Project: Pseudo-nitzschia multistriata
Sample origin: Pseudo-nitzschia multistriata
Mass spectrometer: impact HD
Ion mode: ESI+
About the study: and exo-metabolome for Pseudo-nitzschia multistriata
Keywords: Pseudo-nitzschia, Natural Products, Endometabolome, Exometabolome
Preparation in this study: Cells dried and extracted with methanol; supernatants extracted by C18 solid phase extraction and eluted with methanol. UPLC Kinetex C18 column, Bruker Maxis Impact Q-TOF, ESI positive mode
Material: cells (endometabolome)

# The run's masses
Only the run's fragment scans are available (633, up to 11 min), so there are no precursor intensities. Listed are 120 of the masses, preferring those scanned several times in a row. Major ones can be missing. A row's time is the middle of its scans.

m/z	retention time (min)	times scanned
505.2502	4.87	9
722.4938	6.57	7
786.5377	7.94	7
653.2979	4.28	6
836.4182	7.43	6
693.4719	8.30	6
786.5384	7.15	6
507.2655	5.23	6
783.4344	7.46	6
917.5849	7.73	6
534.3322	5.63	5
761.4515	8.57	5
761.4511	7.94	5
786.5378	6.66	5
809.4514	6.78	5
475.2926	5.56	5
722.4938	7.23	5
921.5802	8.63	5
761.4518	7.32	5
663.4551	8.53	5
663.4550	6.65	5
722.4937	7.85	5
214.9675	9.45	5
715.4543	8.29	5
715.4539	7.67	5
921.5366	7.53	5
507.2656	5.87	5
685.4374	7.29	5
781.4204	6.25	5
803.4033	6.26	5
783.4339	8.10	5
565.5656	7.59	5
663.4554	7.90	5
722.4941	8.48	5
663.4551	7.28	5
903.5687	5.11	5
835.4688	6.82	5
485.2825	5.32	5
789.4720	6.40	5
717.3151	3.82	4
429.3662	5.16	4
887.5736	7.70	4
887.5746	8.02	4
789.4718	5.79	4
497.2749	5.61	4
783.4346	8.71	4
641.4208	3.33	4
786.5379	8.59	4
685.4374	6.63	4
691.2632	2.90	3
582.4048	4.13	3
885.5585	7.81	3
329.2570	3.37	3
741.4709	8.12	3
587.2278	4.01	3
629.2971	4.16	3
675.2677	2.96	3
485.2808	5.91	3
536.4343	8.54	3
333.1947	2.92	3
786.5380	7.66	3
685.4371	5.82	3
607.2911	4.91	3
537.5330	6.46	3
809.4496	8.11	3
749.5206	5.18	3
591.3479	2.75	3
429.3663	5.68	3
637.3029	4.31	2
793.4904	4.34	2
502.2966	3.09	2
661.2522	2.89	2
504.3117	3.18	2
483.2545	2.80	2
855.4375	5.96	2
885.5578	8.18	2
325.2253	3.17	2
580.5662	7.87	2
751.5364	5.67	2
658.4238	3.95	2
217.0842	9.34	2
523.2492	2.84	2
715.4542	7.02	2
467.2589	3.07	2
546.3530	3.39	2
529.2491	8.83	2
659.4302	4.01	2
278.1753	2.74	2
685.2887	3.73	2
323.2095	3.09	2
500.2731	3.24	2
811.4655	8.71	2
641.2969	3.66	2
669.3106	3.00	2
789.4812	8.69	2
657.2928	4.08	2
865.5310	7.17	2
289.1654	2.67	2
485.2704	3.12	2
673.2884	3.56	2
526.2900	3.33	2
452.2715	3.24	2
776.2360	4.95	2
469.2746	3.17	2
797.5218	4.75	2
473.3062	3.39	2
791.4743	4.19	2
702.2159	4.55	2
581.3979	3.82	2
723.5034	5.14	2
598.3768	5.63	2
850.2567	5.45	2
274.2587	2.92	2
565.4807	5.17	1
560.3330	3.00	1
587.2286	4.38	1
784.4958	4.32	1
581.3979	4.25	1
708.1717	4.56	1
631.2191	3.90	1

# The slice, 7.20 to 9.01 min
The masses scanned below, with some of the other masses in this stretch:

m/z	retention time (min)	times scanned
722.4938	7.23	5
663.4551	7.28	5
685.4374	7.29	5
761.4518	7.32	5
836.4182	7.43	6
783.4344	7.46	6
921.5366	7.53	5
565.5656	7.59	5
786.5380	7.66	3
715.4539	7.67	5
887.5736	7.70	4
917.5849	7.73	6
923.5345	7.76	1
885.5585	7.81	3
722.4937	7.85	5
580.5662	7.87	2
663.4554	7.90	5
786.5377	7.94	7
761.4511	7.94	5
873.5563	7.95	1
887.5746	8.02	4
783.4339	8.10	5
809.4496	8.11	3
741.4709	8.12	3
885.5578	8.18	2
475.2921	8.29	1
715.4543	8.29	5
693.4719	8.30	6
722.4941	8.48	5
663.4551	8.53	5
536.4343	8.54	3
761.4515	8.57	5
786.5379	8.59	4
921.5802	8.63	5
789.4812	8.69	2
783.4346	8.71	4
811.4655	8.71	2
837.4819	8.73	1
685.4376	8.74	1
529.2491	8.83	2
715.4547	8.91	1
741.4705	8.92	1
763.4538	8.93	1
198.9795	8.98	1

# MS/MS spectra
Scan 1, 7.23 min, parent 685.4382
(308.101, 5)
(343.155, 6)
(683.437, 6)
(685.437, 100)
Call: The ion is C42H63NaO4P+. Another ion of the same compound would help confirm this.

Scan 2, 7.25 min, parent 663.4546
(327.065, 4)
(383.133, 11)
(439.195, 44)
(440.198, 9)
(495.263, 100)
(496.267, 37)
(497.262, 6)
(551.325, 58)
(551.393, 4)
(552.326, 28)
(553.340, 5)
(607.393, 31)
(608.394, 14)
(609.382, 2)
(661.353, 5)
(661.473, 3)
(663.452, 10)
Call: The ion is C42H64O4P+. A better scan would help confirm this.

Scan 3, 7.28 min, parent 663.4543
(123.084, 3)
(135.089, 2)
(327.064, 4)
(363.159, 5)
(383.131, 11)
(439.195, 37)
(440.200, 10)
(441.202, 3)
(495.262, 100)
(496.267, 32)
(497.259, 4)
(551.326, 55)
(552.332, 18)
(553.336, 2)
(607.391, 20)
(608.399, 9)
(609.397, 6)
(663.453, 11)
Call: The ion is C42H64O4P+. A better scan would help confirm this.

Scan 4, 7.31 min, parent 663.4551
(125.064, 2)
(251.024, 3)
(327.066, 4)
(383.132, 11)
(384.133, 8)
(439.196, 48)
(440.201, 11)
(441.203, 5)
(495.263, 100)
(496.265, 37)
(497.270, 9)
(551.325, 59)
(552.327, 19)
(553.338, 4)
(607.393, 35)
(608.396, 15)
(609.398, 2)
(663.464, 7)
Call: The ion is C42H64O4P+. A better scan would help confirm this.

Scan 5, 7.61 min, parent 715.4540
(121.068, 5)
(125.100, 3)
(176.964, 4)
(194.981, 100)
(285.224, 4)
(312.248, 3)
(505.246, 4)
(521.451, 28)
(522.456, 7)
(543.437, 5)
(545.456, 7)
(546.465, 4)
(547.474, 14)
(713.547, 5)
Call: Tentative composition C36H69NaO10P+. Another ion of the same compound would help confirm this.

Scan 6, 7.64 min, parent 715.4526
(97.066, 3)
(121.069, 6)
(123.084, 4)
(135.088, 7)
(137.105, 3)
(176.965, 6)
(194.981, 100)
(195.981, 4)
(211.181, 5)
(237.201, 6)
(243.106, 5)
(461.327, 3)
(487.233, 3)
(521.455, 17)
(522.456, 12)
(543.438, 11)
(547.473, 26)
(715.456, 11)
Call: Tentative composition C36H69NaO10P+.
Fragment ions:
- 715.456 precursor
- 547.473 C35H63O4+
- 543.438 C33H60NaO4+

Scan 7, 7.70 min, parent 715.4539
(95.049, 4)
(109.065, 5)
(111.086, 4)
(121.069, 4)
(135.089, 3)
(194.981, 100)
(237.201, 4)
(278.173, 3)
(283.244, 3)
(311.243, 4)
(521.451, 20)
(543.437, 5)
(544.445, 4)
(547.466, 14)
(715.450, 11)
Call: Tentative composition C36H69NaO10P+.
Fragment ions:
- 715.450 precursor
- 543.437 C33H60NaO4+
- 109.065 C7H9O+
- 95.049 C6H7O+

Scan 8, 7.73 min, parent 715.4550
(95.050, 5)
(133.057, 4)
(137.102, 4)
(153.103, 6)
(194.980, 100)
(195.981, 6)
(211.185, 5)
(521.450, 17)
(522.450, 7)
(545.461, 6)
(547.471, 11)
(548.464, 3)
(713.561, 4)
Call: Tentative composition C36H69NaO10P+. Another ion of the same compound would help confirm this.

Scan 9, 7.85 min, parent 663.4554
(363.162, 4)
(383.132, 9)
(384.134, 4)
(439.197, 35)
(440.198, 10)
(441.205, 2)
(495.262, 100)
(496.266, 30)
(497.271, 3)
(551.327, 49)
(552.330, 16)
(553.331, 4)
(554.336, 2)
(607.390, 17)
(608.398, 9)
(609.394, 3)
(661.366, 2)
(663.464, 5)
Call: The ion is C42H64O4P+. A better scan would help confirm this.

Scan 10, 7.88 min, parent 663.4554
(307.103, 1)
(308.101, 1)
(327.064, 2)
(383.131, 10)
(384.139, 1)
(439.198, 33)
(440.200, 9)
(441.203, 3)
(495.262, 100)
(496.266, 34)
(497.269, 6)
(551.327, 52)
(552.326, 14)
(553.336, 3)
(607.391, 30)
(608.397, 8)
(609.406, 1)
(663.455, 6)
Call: The ion is C42H64O4P+. A better scan would help confirm this.

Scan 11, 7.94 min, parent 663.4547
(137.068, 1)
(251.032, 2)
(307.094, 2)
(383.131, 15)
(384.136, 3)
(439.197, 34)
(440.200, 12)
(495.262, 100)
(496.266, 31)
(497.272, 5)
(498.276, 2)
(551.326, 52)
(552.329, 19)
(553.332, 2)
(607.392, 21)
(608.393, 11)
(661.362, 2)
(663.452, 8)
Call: The ion is C42H64O4P+. A better scan would help confirm this.

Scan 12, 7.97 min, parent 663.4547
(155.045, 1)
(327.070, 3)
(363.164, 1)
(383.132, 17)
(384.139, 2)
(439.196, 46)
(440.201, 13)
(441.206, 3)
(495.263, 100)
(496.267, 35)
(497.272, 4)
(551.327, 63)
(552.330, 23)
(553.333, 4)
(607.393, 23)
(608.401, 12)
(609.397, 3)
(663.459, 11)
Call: The ion is C42H64O4P+. A better scan would help confirm this.

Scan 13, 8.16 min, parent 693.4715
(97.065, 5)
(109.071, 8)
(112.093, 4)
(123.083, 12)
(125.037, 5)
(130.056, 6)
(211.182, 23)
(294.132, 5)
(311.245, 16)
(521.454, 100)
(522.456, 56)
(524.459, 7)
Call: Tentative composition C36H70O10P+.

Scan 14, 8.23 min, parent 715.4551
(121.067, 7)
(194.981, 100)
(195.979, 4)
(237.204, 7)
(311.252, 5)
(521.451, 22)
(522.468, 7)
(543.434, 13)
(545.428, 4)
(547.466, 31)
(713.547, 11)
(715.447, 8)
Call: Tentative composition C36H69NaO10P+.

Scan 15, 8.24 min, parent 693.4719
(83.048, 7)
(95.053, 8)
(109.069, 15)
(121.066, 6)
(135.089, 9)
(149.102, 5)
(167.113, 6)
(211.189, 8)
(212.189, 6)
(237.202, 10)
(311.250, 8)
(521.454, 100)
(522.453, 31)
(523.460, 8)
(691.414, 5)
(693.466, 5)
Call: Tentative composition C36H70O10P+.

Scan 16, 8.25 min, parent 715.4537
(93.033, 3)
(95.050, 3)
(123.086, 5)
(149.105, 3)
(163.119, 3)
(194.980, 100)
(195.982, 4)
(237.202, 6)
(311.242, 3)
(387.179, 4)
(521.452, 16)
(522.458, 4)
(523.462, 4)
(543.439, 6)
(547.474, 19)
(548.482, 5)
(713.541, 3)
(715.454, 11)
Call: Tentative composition C36H69NaO10P+. Another ion of the same compound would help confirm this.

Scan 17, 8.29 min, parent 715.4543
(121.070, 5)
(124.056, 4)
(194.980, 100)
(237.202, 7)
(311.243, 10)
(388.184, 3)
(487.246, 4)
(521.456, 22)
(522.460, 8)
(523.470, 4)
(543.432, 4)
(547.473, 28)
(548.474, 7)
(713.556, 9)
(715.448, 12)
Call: Tentative composition C36H69NaO10P+. Another ion of the same compound would help confirm this.

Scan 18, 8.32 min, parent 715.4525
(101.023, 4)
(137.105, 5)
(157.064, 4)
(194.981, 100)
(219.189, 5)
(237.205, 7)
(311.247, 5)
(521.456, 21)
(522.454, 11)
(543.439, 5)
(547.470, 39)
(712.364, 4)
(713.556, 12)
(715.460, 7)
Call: Tentative composition C36H69NaO10P+. Another ion of the same compound would help confirm this.

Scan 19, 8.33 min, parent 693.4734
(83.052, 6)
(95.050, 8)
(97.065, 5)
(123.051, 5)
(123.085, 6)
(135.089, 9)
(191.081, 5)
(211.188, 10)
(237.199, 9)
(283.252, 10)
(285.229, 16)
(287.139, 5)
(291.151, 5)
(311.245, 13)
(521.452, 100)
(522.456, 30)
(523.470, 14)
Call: Tentative composition C36H70O10P+.

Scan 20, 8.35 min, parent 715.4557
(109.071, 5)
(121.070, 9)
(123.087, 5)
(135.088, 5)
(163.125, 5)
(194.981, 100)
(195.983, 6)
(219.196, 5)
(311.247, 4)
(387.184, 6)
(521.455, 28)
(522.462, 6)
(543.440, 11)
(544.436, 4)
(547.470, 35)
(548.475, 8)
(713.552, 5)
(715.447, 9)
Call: Tentative composition C36H69NaO10P+.
Fragment ions:
- 715.447 precursor
- 521.455 C31H62NaO4+
- 219.196 C12H27O3+

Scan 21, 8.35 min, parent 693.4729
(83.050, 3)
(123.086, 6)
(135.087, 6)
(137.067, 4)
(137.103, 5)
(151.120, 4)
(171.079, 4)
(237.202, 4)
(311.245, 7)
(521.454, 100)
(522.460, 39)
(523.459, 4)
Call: Tentative composition C36H70O10P+.

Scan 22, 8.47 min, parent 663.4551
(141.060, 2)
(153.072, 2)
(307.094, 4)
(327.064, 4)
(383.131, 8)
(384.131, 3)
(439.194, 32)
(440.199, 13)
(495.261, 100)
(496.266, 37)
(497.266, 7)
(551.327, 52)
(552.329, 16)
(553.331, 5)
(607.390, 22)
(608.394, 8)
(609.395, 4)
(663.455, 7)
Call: The ion is C42H64O4P+. A better scan would help confirm this.

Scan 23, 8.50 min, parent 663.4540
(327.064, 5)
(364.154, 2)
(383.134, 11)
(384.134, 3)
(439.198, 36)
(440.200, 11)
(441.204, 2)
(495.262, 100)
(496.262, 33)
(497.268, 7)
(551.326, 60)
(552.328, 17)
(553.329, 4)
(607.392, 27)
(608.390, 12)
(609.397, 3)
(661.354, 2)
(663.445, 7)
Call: The ion is C42H64O4P+. A better scan would help confirm this.

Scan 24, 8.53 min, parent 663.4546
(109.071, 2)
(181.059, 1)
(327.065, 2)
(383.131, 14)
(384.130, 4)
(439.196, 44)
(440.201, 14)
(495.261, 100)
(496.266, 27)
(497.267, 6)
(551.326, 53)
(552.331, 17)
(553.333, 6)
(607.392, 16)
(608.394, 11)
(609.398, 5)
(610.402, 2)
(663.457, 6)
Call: The ion is C42H64O4P+. A better scan would help confirm this. Much of the strong signal is not assigned to this ion.

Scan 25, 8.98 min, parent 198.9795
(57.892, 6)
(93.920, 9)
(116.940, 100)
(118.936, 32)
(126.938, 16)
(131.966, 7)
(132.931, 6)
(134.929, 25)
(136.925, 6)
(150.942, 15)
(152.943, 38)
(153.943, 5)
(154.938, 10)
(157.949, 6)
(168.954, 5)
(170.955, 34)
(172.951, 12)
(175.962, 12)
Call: Likely inorganic or metal-containing ion.

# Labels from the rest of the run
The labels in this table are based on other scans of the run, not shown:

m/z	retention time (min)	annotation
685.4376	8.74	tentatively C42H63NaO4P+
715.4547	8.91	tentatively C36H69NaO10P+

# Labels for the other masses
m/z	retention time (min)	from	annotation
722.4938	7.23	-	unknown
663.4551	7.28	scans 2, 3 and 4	probably C42H64O4P+
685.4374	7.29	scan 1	probably C42H63NaO4P+
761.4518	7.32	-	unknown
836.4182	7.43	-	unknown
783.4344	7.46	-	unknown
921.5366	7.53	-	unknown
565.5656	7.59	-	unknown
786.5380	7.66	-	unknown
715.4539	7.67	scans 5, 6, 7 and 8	tentatively C36H69NaO10P+
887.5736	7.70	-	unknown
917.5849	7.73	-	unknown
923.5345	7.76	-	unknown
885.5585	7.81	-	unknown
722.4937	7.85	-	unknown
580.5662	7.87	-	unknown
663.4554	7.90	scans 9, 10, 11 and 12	probably C42H64O4P+
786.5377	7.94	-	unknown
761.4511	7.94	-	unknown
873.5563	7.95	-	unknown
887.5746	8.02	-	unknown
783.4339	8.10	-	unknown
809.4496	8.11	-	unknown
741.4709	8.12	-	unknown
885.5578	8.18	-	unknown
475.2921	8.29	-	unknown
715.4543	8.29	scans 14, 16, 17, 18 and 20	tentatively C36H69NaO10P+
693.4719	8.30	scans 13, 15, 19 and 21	tentatively C36H70O10P+
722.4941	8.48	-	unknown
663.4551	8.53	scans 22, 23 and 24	probably C42H64O4P+
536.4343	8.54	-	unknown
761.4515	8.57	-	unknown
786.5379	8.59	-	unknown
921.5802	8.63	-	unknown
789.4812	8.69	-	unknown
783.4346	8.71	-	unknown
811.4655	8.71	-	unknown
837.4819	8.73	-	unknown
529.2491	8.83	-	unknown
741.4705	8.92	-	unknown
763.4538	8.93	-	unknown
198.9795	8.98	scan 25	probably an inorganic or metal-containing ion